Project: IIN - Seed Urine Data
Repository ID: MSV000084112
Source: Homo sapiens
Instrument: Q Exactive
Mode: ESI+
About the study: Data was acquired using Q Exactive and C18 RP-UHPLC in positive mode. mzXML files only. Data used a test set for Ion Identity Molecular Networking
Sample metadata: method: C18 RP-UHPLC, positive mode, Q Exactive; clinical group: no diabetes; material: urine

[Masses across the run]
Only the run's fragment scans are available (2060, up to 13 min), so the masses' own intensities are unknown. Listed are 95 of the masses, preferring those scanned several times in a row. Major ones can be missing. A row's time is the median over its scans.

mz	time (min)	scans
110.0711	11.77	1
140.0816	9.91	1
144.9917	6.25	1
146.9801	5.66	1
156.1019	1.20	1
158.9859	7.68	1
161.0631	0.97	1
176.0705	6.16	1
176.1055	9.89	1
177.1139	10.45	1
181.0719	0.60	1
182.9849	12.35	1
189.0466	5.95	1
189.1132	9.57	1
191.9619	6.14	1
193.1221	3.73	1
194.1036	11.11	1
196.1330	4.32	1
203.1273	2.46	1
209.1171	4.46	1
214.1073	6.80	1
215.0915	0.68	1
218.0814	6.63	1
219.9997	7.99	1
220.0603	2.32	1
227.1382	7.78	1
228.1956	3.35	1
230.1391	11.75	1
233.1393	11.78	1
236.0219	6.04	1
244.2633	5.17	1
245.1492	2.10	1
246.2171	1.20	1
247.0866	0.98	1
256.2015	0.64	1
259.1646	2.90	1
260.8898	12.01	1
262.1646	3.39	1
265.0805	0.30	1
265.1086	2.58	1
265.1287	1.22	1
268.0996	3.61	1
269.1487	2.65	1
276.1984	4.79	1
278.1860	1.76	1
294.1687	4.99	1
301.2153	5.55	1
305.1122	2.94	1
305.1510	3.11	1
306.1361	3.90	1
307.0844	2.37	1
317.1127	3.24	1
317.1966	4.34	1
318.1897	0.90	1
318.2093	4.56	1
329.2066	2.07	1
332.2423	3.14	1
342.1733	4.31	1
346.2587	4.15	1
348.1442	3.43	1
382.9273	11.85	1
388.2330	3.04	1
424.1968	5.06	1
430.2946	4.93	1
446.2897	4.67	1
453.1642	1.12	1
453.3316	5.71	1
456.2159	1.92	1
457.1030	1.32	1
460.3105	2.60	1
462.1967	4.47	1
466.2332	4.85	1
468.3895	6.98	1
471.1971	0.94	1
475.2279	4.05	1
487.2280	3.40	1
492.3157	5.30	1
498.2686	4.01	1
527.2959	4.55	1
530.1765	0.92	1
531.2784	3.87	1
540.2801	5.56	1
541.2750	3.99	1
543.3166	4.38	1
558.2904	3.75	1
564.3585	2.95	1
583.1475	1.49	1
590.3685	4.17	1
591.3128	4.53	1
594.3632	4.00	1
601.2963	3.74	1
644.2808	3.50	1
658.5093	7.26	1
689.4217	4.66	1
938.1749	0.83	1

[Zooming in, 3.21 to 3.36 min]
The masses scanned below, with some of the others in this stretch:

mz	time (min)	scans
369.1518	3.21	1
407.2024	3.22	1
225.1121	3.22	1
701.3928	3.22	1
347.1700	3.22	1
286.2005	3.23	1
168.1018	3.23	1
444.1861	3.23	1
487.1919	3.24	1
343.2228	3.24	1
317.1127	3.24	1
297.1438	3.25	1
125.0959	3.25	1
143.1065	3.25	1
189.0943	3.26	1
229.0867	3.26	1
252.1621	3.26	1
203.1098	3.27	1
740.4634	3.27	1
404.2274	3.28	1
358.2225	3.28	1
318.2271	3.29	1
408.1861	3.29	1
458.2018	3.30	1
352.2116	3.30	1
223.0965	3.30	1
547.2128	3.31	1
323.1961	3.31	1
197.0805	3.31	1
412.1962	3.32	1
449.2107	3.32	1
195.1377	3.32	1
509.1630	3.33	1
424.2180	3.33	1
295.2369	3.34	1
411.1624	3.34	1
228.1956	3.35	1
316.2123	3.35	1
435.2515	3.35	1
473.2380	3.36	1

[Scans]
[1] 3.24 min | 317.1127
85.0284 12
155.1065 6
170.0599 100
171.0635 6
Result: Ion C16H17N2O5+, likely [M+H]+ of C16H16N2O5; structure open. Estimated probability 0.89.
Ranked candidates for C16H16N2O5 [M+H]+:
O=C(O)CCC(NC(=O)C=Cc1c[nH]c2ccccc12)C(=O)O (in silico) (12%)
O=C(O)CCC(NC(=O)C=Cc1cc2ccccc2[nH]1)C(=O)O (in silico) (5%)
not listed (83%)
Assigned peaks:
85.0284: C4H5O2+
170.0599: C11H8NO+

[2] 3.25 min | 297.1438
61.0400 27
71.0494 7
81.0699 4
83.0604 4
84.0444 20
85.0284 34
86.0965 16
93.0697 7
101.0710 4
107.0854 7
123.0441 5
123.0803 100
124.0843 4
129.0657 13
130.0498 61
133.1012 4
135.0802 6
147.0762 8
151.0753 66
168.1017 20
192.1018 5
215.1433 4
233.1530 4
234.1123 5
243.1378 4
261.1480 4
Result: Ion C14H21N2O5+, likely [M+H]+ of C14H20N2O5; structure open. Estimated probability 0.84. Likely class: Carboxylic acids and derivatives.
Assigned peaks:
71.0494: C4H7O+
81.0699: C6H9+
83.0604: C4H7N2+
84.0444: C4H6NO+
85.0284: C4H5O2+
86.0965: C5H12N+
93.0697: C7H9+
101.0710: C4H9N2O+
107.0854: C8H11+
123.0441: C7H7O2+
123.0803: C8H11O+
129.0657: C5H9N2O2+
130.0498: C5H8NO3+
133.1012: C10H13+
135.0802: C9H11O+
147.0762: C5H11N2O3+
151.0753: C9H11O2+
168.1017: C9H14NO2+
192.1018: C11H14NO2+
234.1123: C13H16NO3+ (CH5NO2 lost)

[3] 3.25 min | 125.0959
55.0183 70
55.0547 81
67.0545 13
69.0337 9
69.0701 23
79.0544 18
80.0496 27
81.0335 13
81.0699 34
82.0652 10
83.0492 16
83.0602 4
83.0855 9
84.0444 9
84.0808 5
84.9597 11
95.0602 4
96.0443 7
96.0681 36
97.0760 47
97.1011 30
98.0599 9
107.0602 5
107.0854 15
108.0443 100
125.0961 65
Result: Ion formula C8H13O+; adduct and structure open. Estimated probability 0.93.
Assigned peaks:
55.0183: C3H3O+ (C5H10 lost)
55.0547: C4H7+ (C4H6O lost)
67.0545: C5H7+ (C3H6O lost)
69.0337: C4H5O+ (C4H8 lost)
69.0701: C5H9+ (C3H4O lost)
79.0544: C6H7+ (C2H6O lost)
81.0335: C5H5O+ (C3H8 lost)
81.0699: C6H9+ (C2H4O lost)
83.0492: C5H7O+ (C3H6 lost)
83.0855: C6H11+ (C2H2O lost)
97.1011: C7H13+ (CO lost)
107.0854: C8H11+ (H2O lost)
125.0961: C8H13O+ (precursor)

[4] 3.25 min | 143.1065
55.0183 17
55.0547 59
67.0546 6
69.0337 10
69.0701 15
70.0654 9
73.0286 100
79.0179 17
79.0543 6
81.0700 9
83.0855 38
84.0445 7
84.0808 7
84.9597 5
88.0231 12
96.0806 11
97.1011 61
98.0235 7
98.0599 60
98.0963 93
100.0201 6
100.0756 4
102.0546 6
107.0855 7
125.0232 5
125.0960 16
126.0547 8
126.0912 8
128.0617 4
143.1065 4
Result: Ion C8H15O2+, likely [M+H]+ of C8H14O2; structure open. Estimated probability 0.96.
Ranked candidates for C8H14O2 [M+H]+:
CCCC1CCCC(=O)O1 (14%)
gamma-Octanolactone, CCCCC1CCC(=O)O1 (6%)
not listed (80%)
Assigned peaks:
55.0183: C3H3O+ (C5H12O lost)
55.0547: C4H7+ (C4H8O2 lost)
67.0546: C5H7+ (C3H8O2 lost)
69.0337: C4H5O+ (C4H10O lost)
69.0701: C5H9+ (C3H6O2 lost)
73.0286: C3H5O2+ (C5H10 lost)
79.0543: C6H7+
81.0700: C6H9+ (C2H6O2 lost)
83.0855: C6H11+ (C2H4O2 lost)
97.1011: C7H13+ (CH2O2 lost)
107.0855: C8H11+ (2 H2O lost)
125.0960: C8H13O+ (H2O lost)
143.1065: C8H15O2+ (precursor)

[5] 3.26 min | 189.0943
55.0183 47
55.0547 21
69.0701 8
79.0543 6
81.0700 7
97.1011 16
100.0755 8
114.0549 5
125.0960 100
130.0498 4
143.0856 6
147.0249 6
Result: Best ion formula, uncertain: C9H17O2S+. Estimated probability 0.78.
Assigned peaks:
55.0183: C3H3O+
55.0547: C4H7+
69.0701: C5H9+
79.0543: C6H7+
81.0700: C6H9+
97.1011: C7H13+ (C2H4O2S lost)
125.0960: C8H13O+ (CH4OS lost)

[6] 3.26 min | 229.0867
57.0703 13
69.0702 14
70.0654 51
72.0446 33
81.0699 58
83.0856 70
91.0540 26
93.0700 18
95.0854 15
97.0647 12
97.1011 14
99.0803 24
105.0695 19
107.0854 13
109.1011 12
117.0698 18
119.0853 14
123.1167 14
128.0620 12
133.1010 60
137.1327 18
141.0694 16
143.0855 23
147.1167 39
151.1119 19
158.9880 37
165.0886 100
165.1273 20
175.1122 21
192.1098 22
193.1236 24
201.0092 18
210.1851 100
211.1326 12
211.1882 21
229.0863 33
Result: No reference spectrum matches. No confident formula. Mass differences fit C3H2O3 to 143.0855. Low-mass fragments fit 151.1119 C10H15O+, 143.0855 C11H11+, 141.0694 C11H9+, 119.0853 C9H11+, 117.0698 C9H9+, 107.0854 C8H11+, 105.0695 C8H9+, 97.0647 C6H9O+, 93.0700 C7H9+, 91.0540 C7H7+, 81.0699 C6H9+, 72.0446 C3H6NO+, 70.0654 C4H8N+, 57.0703 C4H9+.

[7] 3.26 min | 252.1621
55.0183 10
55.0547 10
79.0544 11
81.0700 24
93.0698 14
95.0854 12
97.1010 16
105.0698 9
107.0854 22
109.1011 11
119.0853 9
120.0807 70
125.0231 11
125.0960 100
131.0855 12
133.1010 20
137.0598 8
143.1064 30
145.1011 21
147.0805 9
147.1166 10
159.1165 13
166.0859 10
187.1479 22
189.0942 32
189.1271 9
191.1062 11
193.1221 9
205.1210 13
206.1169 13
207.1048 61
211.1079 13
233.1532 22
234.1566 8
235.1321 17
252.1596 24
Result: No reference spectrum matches. Formula candidates: C11H26NO3S+ 0.28. Mass differences fit C2H7N to 207.1048.

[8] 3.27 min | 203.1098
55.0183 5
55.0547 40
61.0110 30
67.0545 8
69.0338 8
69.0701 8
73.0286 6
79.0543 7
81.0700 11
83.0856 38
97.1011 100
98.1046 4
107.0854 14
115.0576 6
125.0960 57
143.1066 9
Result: Ion formula C10H19O2S+; adduct and structure open. Estimated probability 0.98.
Assigned peaks:
55.0183: C3H3O+
55.0547: C4H7+
61.0110: C2H5S+
67.0545: C5H7+
69.0338: C4H5O+
69.0701: C5H9+
73.0286: C3H5O2+
79.0543: C6H7+
81.0700: C6H9+
83.0856: C6H11+
97.1011: C7H13+
107.0854: C8H11+
115.0576: C6H11S+ (C4H8O2 lost)
125.0960: C8H13O+ (C2H6OS lost)
143.1066: C8H15O2+ (C2H4S lost)

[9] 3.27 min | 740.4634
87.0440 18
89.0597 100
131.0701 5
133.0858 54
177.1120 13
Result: [M+NH4]+ of C32H66O17, probably HO-PEG16-OH, OCCOCCOCCOCCOCCOCCOCCOCCOCCOCCOCCOCCOCCOCCOCCOCCO. Estimated probability 0.84. Likely class: Organooxygen compounds.
Ranked candidates for C32H66O17 [M+NH4]+:
HO-PEG16-OH, OCCOCCOCCOCCOCCOCCOCCOCCOCCOCCOCCOCCOCCOCCOCCOCCO (84%)
not listed (16%)
Assigned peaks:
87.0440: C4H7O2+
89.0597: C4H9O2+ (*CCOCCO)
131.0701: C6H11O3+
133.0858: C6H13O3+ (*CCOCCOCCO)
177.1120: C8H17O4+ (*CCOCCOCCOCCO)

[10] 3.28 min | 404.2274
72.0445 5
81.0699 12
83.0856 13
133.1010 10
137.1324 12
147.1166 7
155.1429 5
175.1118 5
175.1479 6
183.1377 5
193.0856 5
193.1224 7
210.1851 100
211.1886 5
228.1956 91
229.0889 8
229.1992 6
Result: Best ion formula, uncertain: C19H34NO8+. Estimated probability 0.56.
Assigned peaks:
72.0445: C3H6NO+
81.0699: C6H9+
83.0856: C6H11+
133.1010: C10H13+
137.1324: C10H17+
147.1166: C11H15+
155.1429: C10H19O+
175.1118: C12H15O+
175.1479: C13H19+
183.1377: C11H19O2+
193.0856: C11H13O3+
193.1224: C12H17O2+
210.1851: C13H24NO+
228.1956: C13H26NO2+

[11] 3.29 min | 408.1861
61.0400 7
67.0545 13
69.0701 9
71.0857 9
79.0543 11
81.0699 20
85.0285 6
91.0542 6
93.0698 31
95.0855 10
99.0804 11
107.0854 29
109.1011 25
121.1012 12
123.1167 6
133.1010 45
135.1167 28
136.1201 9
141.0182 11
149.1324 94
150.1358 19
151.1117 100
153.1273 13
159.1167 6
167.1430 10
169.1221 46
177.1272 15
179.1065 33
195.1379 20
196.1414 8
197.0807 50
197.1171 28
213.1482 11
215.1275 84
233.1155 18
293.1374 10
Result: Ion C17H30NO10+, likely [M+NH4]+ of C17H26O10; structure open. Estimated probability 0.97.
Assigned peaks:
67.0545: C5H7+
69.0701: C5H9+
71.0857: C5H11+
79.0543: C6H7+
81.0699: C6H9+
85.0285: C4H5O2+
91.0542: C7H7+
93.0698: C7H9+
95.0855: C7H11+
99.0804: C6H11O+
107.0854: C8H11+
109.1011: C8H13+
121.1012: C9H13+
123.1167: C9H15+
133.1010: C10H13+
135.1167: C10H15+
141.0182: C6H5O4+
149.1324: C11H17+
151.1117: C10H15O+
153.1273: C10H17O+
159.1167: C12H15+
167.1430: C11H19O+
169.1221: C10H17O2+
177.1272: C12H17O+
179.1065: C11H15O2+
195.1379: C12H19O2+
197.0807: C10H13O4+
197.1171: C11H17O3+
213.1482: C12H21O3+
215.1275: C11H19O4+
293.1374: C16H21O5+

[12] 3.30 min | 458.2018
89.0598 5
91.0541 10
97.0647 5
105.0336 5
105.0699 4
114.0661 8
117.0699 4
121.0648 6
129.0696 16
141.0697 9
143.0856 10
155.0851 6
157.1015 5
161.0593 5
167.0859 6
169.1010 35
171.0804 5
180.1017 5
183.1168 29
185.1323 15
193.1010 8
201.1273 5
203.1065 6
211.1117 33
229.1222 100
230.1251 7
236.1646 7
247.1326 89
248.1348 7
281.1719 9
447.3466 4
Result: Ion C21H32NO10+, likely [M+NH4]+ of C21H28O10; structure open. Estimated probability 0.97.
Assigned peaks:
89.0598: C4H9O2+
91.0541: C7H7+
97.0647: C6H9O+
105.0336: C7H5O+
105.0699: C8H9+
117.0699: C9H9+
121.0648: C8H9O+
129.0696: C10H9+
141.0697: C11H9+
143.0856: C11H11+
155.0851: C12H11+
157.1015: C12H13+
161.0593: C10H9O2+
167.0859: C13H11+
169.1010: C13H13+
171.0804: C12H11O+
180.1017: C10H14NO2+
183.1168: C14H15+
185.1323: C14H17+
193.1010: C15H13+
201.1273: C14H17O+
203.1065: C13H15O2+
211.1117: C15H15O+
229.1222: C15H17O2+
236.1646: C14H22NO2+
247.1326: C15H19O3+

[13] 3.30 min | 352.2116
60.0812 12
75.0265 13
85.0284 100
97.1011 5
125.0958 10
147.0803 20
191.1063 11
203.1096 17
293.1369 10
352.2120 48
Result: Ion C19H30NO5+, likely [M+H]+ of C19H29NO5; structure open. Estimated probability 0.79. Likely class: Fatty Acyls.
Assigned peaks:
60.0812: C3H10N+
85.0284: C4H5O2+
97.1011: C7H13+
125.0958: C8H13O+
147.0803: C10H11O+
191.1063: C12H15O2+
352.2120: C19H30NO5+ (precursor)

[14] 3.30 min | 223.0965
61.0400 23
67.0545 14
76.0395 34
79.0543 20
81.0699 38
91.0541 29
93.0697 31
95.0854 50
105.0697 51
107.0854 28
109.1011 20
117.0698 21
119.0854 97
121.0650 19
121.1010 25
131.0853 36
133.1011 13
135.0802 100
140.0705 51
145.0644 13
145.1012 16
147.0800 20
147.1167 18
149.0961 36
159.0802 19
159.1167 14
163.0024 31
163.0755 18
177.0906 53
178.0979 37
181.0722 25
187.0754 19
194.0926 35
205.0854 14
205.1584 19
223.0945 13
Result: Ion C12H15O4+, likely [M+H]+ of C12H14O4; structure open. Estimated probability 0.84.
Assigned peaks:
67.0545: C5H7+
79.0543: C6H7+
81.0699: C6H9+
91.0541: C7H7+
93.0697: C7H9+
95.0854: C7H11+
105.0697: C8H9+
107.0854: C8H11+
109.1011: C8H13+
117.0698: C9H9+
119.0854: C9H11+
121.0650: C8H9O+
121.1010: C9H13+
131.0853: C10H11+ (C2H4O4 lost)
133.1011: C10H13+ (C2H2O4 lost)
135.0802: C9H11O+ (C3H4O3 lost)
145.0644: C10H9O+ (C2H6O3 lost)
145.1012: C11H13+ (CH2O4 lost)
147.0800: C10H11O+ (C2H4O3 lost)
149.0961: C10H13O+ (C2H2O3 lost)
159.0802: C11H11O+ (CH2O2 + H2O lost)
163.0755: C10H11O2+ (C2H4O2 lost)
177.0906: C11H13O2+ (CH2O2 lost)
178.0979: C11H14O2+•
187.0754: C12H11O2+ (2 H2O lost)
205.0854: C12H13O3+ (H2O lost)
223.0945: C12H15O4+ (precursor)

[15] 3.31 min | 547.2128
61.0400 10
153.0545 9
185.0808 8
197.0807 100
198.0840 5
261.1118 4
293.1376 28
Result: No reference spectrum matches. Formula candidates: C23H35N2O13+ 0.50. Low-mass fragments fit 153.0545 C8H9O3+.

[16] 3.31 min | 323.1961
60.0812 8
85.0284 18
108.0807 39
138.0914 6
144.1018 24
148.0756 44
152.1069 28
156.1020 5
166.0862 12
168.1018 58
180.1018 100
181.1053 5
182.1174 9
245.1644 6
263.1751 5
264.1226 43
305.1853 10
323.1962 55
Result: Ion C17H27N2O4+, likely [M+H]+ of C17H26N2O4; structure open. Estimated probability 0.77.
Ranked candidates for C17H26N2O4 [M+H]+:
CCCCc1ccc(C(=O)OC(CC(=O)[O-])C[N+](C)(C)C)nc1 (in silico) (17%)
not listed (83%)
Assigned peaks:
60.0812: C3H10N+
85.0284: C4H5O2+
108.0807: C7H10N+
138.0914: C8H12NO+
144.1018: C7H14NO2+
148.0756: C9H10NO+
152.1069: C9H14NO+
156.1020: C8H14NO2+
166.0862: C9H12NO2+
168.1018: C9H14NO2+
180.1018: C10H14NO2+
182.1174: C10H16NO2+
245.1644: C15H21N2O+ (C2H6O3 lost)
263.1751: C15H23N2O2+ (C2H4O2 lost)
264.1226: C14H18NO4+ (C3H9N lost)
305.1853: C17H25N2O3+ (H2O lost)
323.1962: C17H27N2O4+ (precursor)

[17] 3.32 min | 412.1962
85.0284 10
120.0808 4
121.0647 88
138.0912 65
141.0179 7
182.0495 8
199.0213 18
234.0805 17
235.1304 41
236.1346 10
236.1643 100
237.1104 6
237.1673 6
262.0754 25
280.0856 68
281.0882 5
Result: Ion C20H30NO8+, likely [M+H]+ of C20H29NO8; structure open. Estimated probability 0.82.
Ranked candidates for C20H29NO8 [M+H]+:
CCCCCC(=O)NCCc1ccc(OC2OC(C(=O)O)C(O)C(O)C2O)cc1 (in silico) (11%)
not listed (89%)
Assigned peaks:
85.0284: C4H5O2+
120.0808: C8H10N+
121.0647: C8H9O+
138.0912: C8H12NO+
141.0179: C6H5O4+
236.1643: C14H22NO2+

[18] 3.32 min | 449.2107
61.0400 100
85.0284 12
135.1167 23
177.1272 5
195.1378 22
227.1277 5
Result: Best ion formula, uncertain: C19H33N2O10+. This ion alone may not settle the call. Estimated probability 0.60.
Assigned peaks:
85.0284: C4H5O2+
135.1167: C10H15+
177.1272: C12H17O+
195.1378: C12H19O2+
227.1277: C12H19O4+

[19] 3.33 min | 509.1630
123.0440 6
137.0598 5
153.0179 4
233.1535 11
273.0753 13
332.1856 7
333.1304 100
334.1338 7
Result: Ion C22H30NaO12+, likely [M+Na]+ of C22H30O12; structure open. This ion alone may not settle the call. Estimated probability 0.75.
Assigned peaks:
123.0440: C7H7O2+
137.0598: C8H9O2+
153.0179: C7H5O4+
233.1535: C15H21O2+
273.0753: C15H13O5+
333.1304: C16H22NaO6+

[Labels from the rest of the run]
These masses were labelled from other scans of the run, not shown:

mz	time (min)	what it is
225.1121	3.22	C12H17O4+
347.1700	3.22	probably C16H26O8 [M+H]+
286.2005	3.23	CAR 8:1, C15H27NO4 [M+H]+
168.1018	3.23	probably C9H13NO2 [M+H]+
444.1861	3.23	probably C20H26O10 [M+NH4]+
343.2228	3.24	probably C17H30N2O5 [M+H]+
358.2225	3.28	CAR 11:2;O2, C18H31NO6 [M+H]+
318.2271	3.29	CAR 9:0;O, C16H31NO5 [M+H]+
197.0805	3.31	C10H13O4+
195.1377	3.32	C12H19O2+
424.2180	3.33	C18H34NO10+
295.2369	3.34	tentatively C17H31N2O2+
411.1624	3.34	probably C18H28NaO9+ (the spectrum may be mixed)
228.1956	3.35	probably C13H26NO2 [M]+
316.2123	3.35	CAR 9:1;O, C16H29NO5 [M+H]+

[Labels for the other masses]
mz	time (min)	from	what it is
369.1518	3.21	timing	probably [M+Na]+ of the molecule that gives 347.1700 (C16H26O8)
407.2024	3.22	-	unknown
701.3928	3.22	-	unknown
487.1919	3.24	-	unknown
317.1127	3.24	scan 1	probably C16H16N2O5 [M+H]+
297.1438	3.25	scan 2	probably C14H20N2O5 [M+H]+
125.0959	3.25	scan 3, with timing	probably [M+H-H2O]+ of the molecule that gives 143.1065 (C8H14O2)
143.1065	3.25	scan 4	probably C8H14O2 [M+H]+
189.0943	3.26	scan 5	tentatively C9H17O2S+
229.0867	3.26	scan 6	unknown
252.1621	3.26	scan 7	unknown
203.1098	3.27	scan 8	C10H19O2S+
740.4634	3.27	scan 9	likely HO-PEG16-OH, C32H66O17 [M+NH4]+, usually a lab contaminant
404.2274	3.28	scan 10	tentatively C19H34NO8+
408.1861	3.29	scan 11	probably C17H26O10 [M+NH4]+
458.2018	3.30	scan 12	probably C21H28O10 [M+NH4]+
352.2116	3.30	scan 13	probably C19H29NO5 [M+H]+
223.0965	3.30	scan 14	probably C12H14O4 [M+H]+
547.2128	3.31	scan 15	unknown
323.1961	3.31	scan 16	probably C17H26N2O4 [M+H]+
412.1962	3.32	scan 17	probably C20H29NO8 [M+H]+
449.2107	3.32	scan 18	tentatively C19H33N2O10+
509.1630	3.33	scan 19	probably C22H30O12 [M+Na]+
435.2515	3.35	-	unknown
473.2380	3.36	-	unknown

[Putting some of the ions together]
- At 3.22 min, 2 masses probably come from one molecule, C16H26O8: 347.1700 [M+H]+ and 369.1518 [M+Na]+.
- At 3.25 min, 2 masses probably come from one molecule, C8H14O2: 143.1065 [M+H]+ and 125.0959 [M+H-H2O]+.